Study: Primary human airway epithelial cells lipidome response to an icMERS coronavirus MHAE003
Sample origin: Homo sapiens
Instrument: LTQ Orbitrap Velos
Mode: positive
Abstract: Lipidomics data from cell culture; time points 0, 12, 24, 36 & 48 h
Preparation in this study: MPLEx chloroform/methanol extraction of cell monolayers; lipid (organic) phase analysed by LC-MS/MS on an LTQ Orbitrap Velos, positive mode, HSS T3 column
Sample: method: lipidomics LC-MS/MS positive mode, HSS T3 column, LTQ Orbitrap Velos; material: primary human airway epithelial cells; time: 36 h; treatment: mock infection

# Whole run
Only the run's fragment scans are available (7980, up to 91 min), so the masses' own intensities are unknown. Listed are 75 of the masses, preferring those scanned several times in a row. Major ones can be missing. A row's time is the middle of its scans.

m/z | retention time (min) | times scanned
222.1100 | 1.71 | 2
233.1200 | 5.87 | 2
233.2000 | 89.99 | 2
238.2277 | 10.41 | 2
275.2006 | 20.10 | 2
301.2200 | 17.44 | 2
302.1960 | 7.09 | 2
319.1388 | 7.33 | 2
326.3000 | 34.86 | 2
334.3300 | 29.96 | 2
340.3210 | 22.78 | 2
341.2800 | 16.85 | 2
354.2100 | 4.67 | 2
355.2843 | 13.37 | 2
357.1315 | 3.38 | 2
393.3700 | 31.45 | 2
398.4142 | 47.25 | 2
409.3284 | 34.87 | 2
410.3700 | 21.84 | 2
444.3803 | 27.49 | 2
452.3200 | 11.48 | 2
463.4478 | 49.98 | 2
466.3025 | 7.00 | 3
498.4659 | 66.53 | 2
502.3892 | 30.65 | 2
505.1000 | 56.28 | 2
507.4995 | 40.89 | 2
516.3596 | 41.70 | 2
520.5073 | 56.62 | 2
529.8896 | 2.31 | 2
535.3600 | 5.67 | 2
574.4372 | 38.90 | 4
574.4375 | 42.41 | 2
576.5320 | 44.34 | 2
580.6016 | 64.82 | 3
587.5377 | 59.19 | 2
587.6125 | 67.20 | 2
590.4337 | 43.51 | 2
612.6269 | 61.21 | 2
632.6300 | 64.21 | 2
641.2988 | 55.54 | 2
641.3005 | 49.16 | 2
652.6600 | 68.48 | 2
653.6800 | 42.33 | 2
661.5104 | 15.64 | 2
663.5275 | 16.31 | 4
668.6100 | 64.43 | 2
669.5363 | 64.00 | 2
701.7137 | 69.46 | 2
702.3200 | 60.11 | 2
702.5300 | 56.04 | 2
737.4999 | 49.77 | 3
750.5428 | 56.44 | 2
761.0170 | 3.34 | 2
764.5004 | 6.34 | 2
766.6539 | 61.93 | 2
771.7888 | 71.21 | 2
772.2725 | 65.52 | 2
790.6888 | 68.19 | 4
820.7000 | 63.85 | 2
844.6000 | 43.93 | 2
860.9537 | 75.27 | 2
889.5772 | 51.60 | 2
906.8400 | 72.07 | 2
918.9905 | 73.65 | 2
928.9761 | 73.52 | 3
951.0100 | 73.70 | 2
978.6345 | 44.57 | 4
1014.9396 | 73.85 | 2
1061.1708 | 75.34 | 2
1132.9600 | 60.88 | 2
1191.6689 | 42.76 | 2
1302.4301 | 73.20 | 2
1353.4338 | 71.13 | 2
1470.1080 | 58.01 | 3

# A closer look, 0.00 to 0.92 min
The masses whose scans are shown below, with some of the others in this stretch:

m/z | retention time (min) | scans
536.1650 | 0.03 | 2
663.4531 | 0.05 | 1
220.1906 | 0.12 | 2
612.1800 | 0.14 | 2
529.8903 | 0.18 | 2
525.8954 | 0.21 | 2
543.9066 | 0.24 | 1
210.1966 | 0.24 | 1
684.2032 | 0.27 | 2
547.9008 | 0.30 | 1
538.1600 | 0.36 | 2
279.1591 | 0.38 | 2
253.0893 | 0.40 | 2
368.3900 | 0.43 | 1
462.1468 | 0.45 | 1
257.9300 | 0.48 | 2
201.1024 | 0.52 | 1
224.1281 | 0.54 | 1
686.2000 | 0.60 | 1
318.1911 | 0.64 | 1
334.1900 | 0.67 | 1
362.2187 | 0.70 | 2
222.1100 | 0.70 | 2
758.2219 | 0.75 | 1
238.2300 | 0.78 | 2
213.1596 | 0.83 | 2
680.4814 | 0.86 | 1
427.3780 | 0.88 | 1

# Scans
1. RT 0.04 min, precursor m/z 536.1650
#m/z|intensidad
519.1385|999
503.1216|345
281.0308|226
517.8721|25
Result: Tentatively CCOCC12Cc3cnn(-c4ccc(F)cc4)c3C=C1CCN(S(=O)(=O)c1ccc(C(F)(F)F)cc1)C2 (C26H25F4N3O3S, [M+H]+). This scan alone may not settle the call. Estimated probability 0.62.
Peaks:
  519.1385: C26H23F4N2O3S+
Structure candidates for C26H25F4N3O3S [M+H]+, most likely first:
  CCOCC12Cc3cnn(-c4ccc(F)cc4)c3C=C1CCN(S(=O)(=O)c1ccc(C(F)(F)F)cc1)C2: 0.62
  not listed: 0.38

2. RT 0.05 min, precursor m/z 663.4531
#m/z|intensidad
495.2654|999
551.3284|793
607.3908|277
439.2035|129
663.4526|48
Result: [M+H]+ of C42H63O4P, probably Tris(2,4-di-tert-butylphenyl)phosphate, CC(C)(C)c1ccc(OP(=O)(Oc2ccc(C(C)(C)C)cc2C(C)(C)C)Oc2ccc(C(C)(C)C)cc2C(C)(C)C)c(C(C)(C)C)c1. Estimated probability 0.80. Likely class: Organic phosphoric acids and derivatives.
Peaks:
  439.2035: C26H32O4P+
  495.2654: C30H40O4P+
  551.3284: C34H48O4P+
  607.3908: C38H56O4P+
  663.4526: C42H64O4P+ (precursor)
Structure candidates for C42H63O4P [M+H]+, most likely first:
  Tris(2,4-di-tert-butylphenyl)phosphate, CC(C)(C)c1ccc(OP(=O)(Oc2ccc(C(C)(C)C)cc2C(C)(C)C)Oc2ccc(C(C)(C)C)cc2C(C)(C)C)c(C(C)(C)C)c1: 0.80
  tris(3,5-ditert-butylphenyl) phosphate, CC(C)(C)c1cc(OP(=O)(Oc2cc(C(C)(C)C)cc(C(C)(C)C)c2)Oc2cc(C(C)(C)C)cc(C(C)(C)C)c2)cc(C(C)(C)C)c1: 0.04
  not listed: 0.16

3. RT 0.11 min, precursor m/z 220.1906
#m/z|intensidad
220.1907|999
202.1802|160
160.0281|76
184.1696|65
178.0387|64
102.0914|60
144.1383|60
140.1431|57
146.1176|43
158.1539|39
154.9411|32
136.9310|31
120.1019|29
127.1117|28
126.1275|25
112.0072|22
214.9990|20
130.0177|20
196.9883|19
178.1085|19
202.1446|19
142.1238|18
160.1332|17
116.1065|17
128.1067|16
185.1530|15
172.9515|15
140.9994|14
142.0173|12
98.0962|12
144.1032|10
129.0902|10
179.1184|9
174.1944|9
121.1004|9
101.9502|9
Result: Best ion formula, uncertain: C11H26NO3+. Estimated probability 0.83.
Peaks:
  98.0962: C6H12N+
  102.0914: C5H12NO+
  116.1065: C6H14NO+
  120.1019: C5H14NO2+
  121.1004: C9H13+
  126.1275: C8H16N+
  127.1117: C8H15O+
  140.1431: C9H18N+
  144.1383: C8H18NO+
  146.1176: C7H16NO2+
  158.1539: C9H20NO+
  160.1332: C8H18NO2+
  184.1696: C11H22NO+
  185.1530: C11H21O2+
  202.1802: C11H24NO2+
  220.1907: C11H26NO3+ (precursor)

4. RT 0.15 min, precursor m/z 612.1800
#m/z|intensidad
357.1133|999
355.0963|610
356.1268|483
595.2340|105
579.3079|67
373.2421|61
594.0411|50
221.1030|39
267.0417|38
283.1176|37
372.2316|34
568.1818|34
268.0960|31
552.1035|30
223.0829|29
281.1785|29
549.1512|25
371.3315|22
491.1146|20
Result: Likely siloxane background ion. This scan alone may not settle the call. Estimated probability 0.93.

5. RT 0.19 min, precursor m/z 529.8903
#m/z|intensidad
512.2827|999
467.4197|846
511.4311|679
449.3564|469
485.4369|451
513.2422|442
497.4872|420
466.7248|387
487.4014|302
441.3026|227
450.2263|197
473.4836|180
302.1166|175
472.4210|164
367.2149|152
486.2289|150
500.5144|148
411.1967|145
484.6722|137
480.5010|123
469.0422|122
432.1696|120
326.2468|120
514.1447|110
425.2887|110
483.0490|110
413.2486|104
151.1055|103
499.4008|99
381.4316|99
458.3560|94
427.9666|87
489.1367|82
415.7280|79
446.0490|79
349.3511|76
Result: Likely inorganic or metal-containing ion. This scan alone may not settle the call. Estimated probability 0.78.

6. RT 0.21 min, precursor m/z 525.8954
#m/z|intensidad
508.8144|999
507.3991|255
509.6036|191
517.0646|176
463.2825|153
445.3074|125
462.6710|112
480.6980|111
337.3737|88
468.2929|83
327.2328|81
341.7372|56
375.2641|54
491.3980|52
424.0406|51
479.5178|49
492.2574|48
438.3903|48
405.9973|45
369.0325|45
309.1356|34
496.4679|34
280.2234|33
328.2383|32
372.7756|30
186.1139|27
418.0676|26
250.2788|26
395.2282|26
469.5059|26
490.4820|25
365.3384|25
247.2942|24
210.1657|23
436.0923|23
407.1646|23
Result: Likely inorganic or metal-containing ion. This scan alone may not settle the call. Estimated probability 0.78.

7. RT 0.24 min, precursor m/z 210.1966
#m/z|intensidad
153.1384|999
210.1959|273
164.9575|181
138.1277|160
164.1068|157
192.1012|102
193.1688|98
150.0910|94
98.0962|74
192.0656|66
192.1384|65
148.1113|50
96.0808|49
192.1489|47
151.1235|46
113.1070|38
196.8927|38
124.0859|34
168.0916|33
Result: Likely formula C12H23N3 ([M+H]+, ion C12H24N3+). Estimated probability 0.82.
Peaks:
  96.0808: C6H10N+
  98.0962: C6H12N+
  138.1277: C9H16N+
  151.1235: C9H15N2+
  153.1384: C9H17N2+
  193.1688: C12H21N2+
  210.1959: C12H24N3+ (precursor)

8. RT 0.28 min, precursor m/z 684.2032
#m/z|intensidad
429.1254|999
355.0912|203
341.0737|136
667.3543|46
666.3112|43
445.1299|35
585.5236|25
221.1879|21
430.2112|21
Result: Likely siloxane background ion. This scan alone may not settle the call. Estimated probability 0.93.

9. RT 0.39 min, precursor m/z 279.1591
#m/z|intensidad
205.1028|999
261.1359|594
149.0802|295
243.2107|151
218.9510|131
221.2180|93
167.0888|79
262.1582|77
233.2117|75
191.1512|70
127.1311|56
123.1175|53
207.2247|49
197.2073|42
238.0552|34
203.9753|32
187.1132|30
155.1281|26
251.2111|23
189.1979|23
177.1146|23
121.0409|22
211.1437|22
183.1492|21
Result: Ion formula C16H23O4+; adduct and structure open. This scan alone may not settle the call.

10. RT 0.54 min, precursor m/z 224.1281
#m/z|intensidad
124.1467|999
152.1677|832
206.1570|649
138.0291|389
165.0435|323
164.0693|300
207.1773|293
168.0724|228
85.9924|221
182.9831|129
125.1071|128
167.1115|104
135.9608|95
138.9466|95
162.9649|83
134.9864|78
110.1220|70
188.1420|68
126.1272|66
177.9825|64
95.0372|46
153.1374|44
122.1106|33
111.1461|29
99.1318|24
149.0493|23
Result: Best ion formula, uncertain: C12H18NO3+. Much of the strong signal is not assigned to this ion.

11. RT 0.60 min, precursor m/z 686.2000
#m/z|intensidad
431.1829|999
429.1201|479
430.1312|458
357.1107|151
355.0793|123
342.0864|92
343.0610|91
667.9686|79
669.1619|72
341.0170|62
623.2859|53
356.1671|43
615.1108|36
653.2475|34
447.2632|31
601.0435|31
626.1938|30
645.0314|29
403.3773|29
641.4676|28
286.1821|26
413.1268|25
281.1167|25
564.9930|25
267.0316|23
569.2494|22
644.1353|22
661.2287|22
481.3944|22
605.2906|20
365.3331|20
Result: Likely siloxane background ion. This scan alone may not settle the call. Estimated probability 0.93.

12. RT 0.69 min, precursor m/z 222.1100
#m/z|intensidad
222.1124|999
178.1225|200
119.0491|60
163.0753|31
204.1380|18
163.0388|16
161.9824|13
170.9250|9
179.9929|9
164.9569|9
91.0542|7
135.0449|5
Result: Likely formula C12H15NO3 ([M+H]+, ion C12H16NO3+). Estimated probability 0.87.
Peaks:
  119.0491: C8H7O+
  163.0388: C9H7O3+
  163.0753: C10H11O2+
  178.1225: C11H16NO+
  222.1124: C12H16NO3+ (precursor)

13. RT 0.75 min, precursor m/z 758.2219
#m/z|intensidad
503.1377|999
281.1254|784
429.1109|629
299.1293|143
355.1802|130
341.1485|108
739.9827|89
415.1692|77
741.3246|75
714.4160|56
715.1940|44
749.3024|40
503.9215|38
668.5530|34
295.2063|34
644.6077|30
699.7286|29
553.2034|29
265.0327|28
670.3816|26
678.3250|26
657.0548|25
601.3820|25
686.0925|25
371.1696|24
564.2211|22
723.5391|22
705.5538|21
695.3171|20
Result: Likely siloxane background ion. This scan alone may not settle the call. Estimated probability 0.93.

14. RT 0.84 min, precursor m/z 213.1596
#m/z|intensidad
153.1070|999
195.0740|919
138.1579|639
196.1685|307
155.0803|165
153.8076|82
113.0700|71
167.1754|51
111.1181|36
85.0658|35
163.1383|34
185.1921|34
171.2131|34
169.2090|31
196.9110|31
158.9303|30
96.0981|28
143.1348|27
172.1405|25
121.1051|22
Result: Ion formula C11H21N2O2+; adduct and structure open. This scan alone may not settle the call. Much of the strong signal is not assigned to this ion.

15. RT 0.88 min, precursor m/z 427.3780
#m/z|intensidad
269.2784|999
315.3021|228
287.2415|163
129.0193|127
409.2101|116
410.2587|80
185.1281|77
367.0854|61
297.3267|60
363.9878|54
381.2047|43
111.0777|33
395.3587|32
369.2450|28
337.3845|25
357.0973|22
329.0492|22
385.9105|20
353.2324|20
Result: Best ion formula, uncertain: C26H51O4+. This scan alone may not settle the call. Much of the strong signal is not assigned to this ion.

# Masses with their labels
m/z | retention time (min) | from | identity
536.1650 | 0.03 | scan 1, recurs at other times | tentatively CCOCC12Cc3cnn(-c4ccc(F)cc4)c3C=C1CCN(S(=O)(=O)c1ccc(C(F)(F)F)cc1)C2, C26H25F4N3O3S [M+H]+ (perhaps background, or a peak's tail)
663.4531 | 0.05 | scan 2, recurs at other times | likely Tris(2,4-di-tert-butylphenyl)phosphate, C42H63O4P [M+H]+, usually a lab contaminant (perhaps background, or a peak's tail)
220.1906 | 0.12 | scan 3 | tentatively C11H26NO3+
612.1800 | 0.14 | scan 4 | probably a siloxane background ion
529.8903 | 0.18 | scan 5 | probably an inorganic or metal-containing ion
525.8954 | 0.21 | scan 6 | probably an inorganic or metal-containing ion
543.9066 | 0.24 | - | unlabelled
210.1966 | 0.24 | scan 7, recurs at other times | probably C12H23N3 [M+H]+ (perhaps background, or a peak's tail)
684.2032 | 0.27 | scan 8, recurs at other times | probably a siloxane background ion (perhaps background, or a peak's tail)
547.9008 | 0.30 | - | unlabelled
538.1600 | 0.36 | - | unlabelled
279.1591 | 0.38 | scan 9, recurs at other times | probably C16H23O4+ (perhaps background, or a peak's tail)
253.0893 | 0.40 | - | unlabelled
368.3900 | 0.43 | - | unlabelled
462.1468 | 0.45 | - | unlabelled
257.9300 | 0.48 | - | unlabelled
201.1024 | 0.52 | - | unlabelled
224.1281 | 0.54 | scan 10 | tentatively C12H18NO3+ (the spectrum may be mixed)
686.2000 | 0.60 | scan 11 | probably a siloxane background ion
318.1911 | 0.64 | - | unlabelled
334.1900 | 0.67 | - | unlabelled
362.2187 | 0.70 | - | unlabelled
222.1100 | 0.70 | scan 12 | probably C12H15NO3 [M+H]+
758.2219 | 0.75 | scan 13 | probably a siloxane background ion
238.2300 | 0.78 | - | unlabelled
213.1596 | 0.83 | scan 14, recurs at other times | probably C11H21N2O2+ (the spectrum may be mixed) (perhaps background, or a peak's tail)
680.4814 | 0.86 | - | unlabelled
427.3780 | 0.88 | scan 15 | tentatively C26H51O4+ (the spectrum may be mixed)